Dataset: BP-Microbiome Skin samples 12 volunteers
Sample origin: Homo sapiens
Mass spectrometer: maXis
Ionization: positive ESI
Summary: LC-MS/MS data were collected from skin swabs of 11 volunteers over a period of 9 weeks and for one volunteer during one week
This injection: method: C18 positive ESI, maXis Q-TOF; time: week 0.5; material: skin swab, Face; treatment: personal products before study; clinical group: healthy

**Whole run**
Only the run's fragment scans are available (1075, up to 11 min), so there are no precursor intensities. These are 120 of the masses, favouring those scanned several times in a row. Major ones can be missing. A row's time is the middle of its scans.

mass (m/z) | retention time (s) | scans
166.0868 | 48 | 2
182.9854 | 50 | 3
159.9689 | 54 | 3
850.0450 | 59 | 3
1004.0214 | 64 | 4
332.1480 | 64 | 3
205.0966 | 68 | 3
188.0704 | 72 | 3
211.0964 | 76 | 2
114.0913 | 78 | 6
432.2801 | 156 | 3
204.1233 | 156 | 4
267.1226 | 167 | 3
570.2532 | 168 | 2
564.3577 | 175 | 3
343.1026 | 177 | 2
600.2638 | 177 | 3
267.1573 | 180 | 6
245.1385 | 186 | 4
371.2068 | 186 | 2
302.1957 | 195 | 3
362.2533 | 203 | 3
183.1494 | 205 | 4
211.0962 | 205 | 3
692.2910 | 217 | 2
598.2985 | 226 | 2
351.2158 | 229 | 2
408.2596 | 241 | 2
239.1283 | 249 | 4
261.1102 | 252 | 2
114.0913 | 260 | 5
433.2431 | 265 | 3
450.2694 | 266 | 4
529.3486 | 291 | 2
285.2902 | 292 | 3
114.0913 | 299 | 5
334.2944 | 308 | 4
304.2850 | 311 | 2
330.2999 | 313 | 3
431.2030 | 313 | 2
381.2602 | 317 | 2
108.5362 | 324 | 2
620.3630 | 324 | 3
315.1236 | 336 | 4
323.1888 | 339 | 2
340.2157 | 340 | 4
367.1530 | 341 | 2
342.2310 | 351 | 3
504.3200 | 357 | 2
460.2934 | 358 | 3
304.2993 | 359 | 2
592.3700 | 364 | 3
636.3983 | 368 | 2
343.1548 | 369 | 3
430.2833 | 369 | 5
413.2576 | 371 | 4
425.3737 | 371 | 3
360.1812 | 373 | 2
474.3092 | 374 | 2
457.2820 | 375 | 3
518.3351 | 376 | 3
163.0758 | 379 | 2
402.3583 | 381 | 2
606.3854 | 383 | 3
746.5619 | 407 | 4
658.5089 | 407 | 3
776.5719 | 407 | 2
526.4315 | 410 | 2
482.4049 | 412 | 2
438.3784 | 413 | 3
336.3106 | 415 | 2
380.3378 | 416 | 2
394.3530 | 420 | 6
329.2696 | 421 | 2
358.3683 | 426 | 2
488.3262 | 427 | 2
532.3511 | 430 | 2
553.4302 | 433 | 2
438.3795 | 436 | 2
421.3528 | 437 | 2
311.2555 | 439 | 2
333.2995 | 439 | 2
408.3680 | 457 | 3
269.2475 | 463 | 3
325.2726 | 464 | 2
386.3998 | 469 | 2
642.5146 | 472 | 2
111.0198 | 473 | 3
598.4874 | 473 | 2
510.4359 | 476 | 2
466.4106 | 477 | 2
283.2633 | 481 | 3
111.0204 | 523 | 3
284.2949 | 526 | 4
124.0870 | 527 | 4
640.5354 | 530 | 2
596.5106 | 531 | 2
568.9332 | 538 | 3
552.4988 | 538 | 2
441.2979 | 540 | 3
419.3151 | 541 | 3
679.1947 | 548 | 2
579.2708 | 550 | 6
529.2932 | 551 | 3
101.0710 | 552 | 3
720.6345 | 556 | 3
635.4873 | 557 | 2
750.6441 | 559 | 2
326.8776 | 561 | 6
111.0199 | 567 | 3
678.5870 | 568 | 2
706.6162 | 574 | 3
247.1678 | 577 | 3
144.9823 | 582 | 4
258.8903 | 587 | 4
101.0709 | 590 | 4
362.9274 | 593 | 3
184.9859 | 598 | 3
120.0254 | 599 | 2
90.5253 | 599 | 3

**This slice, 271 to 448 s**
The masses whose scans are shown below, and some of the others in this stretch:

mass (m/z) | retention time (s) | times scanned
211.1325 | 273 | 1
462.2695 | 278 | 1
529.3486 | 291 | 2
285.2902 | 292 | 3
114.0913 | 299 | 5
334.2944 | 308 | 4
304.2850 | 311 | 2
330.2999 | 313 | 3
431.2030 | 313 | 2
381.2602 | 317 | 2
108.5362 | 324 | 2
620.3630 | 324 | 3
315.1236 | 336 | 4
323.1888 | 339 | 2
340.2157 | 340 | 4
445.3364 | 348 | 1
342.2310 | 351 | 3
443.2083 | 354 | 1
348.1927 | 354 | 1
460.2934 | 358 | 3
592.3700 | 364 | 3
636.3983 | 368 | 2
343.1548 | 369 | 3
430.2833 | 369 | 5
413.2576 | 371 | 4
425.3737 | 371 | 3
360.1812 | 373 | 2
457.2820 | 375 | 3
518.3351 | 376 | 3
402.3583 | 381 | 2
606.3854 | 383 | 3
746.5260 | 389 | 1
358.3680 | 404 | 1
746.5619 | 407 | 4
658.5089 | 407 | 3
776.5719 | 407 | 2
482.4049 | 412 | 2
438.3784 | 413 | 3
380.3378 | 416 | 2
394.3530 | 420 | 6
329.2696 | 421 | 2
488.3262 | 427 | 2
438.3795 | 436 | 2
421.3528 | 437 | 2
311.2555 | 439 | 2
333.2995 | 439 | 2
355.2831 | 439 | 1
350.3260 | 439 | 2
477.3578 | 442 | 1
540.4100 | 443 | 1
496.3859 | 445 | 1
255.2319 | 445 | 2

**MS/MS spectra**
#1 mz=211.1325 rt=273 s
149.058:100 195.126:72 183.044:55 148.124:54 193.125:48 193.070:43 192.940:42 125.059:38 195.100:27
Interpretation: Ion formula probably C12H19O3+.

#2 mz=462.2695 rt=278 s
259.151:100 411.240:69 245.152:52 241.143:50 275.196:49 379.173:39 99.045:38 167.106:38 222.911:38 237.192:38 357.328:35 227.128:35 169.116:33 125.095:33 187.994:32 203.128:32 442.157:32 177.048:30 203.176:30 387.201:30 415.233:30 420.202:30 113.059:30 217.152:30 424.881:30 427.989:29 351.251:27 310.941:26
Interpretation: Small ions: 99.045 C5H7O2+.

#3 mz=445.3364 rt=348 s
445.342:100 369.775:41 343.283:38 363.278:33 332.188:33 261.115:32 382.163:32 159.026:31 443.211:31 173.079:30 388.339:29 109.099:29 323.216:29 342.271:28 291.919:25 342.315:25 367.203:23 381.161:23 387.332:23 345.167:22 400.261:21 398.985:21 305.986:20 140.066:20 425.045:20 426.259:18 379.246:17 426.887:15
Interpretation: Ion formula probably C25H46N2NaO3+. Another ion of the same compound would help confirm this. Much of the strong signal is not assigned to this ion.

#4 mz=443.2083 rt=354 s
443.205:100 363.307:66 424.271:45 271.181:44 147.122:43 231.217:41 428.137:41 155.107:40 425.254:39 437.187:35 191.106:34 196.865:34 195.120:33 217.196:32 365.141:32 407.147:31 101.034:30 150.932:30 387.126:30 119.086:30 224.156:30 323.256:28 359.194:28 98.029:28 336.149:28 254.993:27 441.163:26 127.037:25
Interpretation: Small ions: 119.086 C9H11+, 101.034 C3H5N2O2+.

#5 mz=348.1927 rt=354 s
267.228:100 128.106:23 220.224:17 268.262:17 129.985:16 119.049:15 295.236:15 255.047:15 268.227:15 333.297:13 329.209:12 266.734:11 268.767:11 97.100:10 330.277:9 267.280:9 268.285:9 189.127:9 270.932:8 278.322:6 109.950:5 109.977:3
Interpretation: Neutral losses: HPO3 to 268.227. Small ions: 97.100 C7H13+.

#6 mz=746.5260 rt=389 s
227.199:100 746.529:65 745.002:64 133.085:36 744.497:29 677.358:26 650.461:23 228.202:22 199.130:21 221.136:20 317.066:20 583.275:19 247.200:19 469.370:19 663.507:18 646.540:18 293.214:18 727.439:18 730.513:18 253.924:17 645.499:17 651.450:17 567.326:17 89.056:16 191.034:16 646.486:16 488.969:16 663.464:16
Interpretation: Ion formula probably C36H76NO14+. This spectrum alone may not be enough to confirm it.

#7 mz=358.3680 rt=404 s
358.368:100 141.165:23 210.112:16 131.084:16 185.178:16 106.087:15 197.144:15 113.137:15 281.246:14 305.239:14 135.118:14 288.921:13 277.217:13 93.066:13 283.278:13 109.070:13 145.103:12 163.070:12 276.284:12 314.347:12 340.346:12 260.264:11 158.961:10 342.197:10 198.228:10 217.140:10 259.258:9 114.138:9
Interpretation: Ion formula probably C22H48NO2+. Much of the strong signal is not assigned to this ion.

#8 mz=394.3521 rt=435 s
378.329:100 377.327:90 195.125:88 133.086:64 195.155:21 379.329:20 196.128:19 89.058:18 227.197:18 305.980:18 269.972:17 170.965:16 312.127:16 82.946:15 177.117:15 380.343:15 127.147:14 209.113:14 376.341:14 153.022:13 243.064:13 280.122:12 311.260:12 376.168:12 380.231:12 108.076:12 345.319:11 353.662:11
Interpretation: Composition C21H48NO5+; not identified further. A better scan would help confirm this. Much of the strong signal is not assigned to this ion.

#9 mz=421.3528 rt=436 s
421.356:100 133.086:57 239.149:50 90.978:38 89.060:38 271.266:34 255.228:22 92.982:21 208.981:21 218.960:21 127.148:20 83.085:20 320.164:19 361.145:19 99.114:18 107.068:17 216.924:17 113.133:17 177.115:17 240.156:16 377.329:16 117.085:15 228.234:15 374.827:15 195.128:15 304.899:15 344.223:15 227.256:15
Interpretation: C23H49O6+; most likely C23H48O6 as [M+H]+. No structure assigned. Much of the strong signal is not assigned to this ion.

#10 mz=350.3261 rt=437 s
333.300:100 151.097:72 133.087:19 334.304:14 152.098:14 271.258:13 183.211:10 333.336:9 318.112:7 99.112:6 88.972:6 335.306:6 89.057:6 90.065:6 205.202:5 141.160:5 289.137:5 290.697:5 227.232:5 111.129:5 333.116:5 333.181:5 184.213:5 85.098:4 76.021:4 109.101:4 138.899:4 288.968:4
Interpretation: Ion formula probably C19H44NO4+. A better scan would help confirm this.
Peak formulas, by exact mass: 333.300 = C19H41O4+ (NH3 lost); 183.211 = C13H27+; 151.097 = C6H15O4+; 109.101 = C8H13+
Structure candidates for C19H40O4 [M+NH4]+, most likely first: 28% 2-[2-(2-tridecoxyethoxy)ethoxy]ethanol, CCCCCCCCCCCCCOCCOCCOCCO; 4% 2-[2-(2-tridecan-2-yloxyethoxy)ethoxy]ethanol, CCCCCCCCCCCC(C)OCCOCCOCCO; 68% none of these

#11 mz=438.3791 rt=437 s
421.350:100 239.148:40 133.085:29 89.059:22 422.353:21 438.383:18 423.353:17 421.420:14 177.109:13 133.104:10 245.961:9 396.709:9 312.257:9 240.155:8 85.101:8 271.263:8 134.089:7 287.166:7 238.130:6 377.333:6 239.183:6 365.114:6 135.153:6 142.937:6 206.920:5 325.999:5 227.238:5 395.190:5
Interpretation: Elutes with scan 9, and together they fit one molecule, C23H48O6, as [M+H]+ there and [M+NH4]+ here. The ion is then C23H52NO6+.
Peak formulas, by exact mass: 438.383 = C23H52NO6+ precursor; 421.350 = C23H49O6+ (NH3 lost); 239.148 = C10H23O6+; 227.238 = C15H31O+; 85.101 = C6H13+

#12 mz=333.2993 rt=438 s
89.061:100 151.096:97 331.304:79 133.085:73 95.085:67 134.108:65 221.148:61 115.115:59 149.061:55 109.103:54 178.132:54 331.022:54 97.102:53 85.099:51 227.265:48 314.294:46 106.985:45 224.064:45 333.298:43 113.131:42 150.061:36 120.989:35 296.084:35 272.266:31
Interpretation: Composition C19H41O4+; not identified further. A better scan would help confirm this. Much of the strong signal is not assigned to this ion.

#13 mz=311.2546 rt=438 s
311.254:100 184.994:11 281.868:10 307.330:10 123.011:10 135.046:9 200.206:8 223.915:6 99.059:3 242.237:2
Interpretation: Composition C17H36NaO3+; not identified further. Another ion of the same compound would help confirm this.

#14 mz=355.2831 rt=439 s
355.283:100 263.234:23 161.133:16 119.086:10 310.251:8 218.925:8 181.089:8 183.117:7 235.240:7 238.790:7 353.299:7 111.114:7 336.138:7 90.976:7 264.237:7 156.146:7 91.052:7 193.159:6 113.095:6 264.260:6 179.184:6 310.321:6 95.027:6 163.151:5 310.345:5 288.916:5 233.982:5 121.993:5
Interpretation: Ion formula probably C21H39O4+.

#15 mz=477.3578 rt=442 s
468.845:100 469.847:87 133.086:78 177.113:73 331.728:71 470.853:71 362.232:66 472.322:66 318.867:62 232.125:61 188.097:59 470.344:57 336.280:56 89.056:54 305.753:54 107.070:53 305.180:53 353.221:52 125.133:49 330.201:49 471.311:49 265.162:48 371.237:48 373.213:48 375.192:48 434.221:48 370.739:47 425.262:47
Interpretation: Ion formula probably C29H49O5+. A better scan would help confirm this. Much of the strong signal is not assigned to this ion.

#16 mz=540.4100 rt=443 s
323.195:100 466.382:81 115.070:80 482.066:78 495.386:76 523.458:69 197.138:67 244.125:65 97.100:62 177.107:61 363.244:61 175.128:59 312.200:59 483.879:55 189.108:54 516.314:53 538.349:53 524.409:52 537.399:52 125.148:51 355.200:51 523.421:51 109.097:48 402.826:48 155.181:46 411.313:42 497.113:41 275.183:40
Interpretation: Neutral losses: CH3NO to 495.386. Small ions: 97.100 C7H13+.

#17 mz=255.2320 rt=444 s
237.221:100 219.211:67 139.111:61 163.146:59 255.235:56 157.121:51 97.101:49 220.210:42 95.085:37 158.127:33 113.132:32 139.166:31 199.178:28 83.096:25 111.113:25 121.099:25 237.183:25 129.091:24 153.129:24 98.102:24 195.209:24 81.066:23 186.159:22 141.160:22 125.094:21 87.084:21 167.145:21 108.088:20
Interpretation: Neutral losses: H2O to 237.221, 2 H2O to 219.211. Ranked ion formulas (unconfirmed): C16H31O2+, score 0.83. If C16H31O2+: assigned ions: 237.221 C16H29O+, 219.211 C16H27+, 195.209 C14H27+, 157.121 C9H17O2+, 139.111 C9H15O+, 129.091 C7H13O2+, 113.132 C8H17+, 97.101 C7H13+, 95.085 C7H11+.

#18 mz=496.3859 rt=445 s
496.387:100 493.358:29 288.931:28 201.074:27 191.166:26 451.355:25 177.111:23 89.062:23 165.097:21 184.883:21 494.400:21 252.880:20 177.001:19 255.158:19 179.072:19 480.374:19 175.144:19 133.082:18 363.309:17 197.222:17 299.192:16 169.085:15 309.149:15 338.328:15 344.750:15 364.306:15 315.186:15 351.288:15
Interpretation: Ion formula probably C25H54NO8+. This spectrum alone may not be enough to confirm it.

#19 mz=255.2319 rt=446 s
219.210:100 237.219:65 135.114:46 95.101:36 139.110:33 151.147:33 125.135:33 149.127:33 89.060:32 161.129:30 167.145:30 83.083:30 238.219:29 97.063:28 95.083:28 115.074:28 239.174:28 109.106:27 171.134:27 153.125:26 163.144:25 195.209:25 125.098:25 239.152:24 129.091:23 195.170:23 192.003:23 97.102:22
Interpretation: Composition C16H31O2+; not identified further. Much of the strong signal is not assigned to this ion.

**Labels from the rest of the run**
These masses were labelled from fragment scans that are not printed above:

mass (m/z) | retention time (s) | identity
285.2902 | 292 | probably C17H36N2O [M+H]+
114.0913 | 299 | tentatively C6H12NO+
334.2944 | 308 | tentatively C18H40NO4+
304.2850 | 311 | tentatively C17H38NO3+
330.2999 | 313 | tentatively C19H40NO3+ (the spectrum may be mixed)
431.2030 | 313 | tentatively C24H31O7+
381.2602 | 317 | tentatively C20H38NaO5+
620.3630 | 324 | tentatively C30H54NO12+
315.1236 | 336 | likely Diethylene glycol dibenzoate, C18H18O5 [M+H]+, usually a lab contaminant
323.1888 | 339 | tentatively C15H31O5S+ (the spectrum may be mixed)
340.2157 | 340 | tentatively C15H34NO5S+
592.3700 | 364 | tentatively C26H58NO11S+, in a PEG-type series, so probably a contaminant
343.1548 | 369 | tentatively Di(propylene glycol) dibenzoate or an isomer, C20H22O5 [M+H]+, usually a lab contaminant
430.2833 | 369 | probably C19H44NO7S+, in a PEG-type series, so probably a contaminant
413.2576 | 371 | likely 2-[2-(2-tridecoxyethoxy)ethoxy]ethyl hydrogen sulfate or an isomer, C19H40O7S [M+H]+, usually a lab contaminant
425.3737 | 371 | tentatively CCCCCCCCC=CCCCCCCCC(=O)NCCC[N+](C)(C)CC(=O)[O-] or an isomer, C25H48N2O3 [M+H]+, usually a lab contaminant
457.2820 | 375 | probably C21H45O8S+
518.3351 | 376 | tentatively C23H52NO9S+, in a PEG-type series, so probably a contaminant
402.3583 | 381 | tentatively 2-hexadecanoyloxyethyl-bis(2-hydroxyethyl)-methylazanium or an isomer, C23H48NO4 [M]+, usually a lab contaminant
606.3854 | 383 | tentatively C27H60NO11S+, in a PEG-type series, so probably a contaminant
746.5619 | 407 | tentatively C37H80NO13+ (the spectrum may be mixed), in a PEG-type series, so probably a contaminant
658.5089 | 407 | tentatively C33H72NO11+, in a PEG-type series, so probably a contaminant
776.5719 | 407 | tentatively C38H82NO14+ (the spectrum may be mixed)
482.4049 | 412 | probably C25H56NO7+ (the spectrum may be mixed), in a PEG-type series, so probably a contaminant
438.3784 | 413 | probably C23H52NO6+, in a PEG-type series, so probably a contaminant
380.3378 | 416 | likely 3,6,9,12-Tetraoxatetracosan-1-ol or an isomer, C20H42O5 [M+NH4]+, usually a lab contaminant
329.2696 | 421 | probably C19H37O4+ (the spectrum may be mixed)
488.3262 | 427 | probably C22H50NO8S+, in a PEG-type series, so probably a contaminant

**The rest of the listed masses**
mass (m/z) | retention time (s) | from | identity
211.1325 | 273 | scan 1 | tentatively C12H19O3+
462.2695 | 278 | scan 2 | unlabelled
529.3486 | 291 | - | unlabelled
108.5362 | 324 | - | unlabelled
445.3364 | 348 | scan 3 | tentatively C25H46N2NaO3+ (the spectrum may be mixed)
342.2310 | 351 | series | probably a PEG-type polymer or detergent, in a series with steps of C2H4O
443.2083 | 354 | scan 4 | unlabelled
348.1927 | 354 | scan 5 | unlabelled
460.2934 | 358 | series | probably a PEG-type polymer or detergent, in a series with steps of C2H4O
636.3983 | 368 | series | probably a PEG-type polymer or detergent, in a series with steps of C2H4O
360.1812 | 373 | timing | probably [M+NH4]+ of the molecule that gives 343.1548 (tentatively Di(propylene glycol) dibenzoate or an isomer), usually a lab contaminant
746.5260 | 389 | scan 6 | tentatively C36H76NO14+
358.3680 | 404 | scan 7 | tentatively C22H48NO2+ (the spectrum may be mixed)
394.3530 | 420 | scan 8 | probably C21H48NO5+ (the spectrum may be mixed), in a PEG-type series, so probably a contaminant
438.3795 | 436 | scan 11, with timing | probably [M+NH4]+ of the molecule that gives 421.3528 (C23H48O6)
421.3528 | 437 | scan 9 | probably C23H48O6 [M+H]+ (the spectrum may be mixed)
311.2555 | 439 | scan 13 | probably C17H36NaO3+
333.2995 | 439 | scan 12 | probably C19H41O4+ (the spectrum may be mixed)
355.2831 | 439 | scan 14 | tentatively C21H39O4+
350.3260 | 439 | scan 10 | tentatively C19H44NO4+, in a PEG-type series, so probably a contaminant
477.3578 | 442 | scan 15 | tentatively C29H49O5+ (the spectrum may be mixed)
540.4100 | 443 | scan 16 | unlabelled
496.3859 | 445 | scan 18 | tentatively C25H54NO8+
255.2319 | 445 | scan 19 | probably C16H31O2+ (the spectrum may be mixed)

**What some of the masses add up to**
- At 369 s, 2 masses probably come from one molecule, tentatively Di(propylene glycol) dibenzoate or an isomer (C20H22O5), usually a lab contaminant: 343.1548 [M+H]+ and 360.1812 [M+NH4]+.
- At 437 s, 2 masses probably come from one molecule, C23H48O6: 421.3528 [M+H]+ and 438.3795 [M+NH4]+.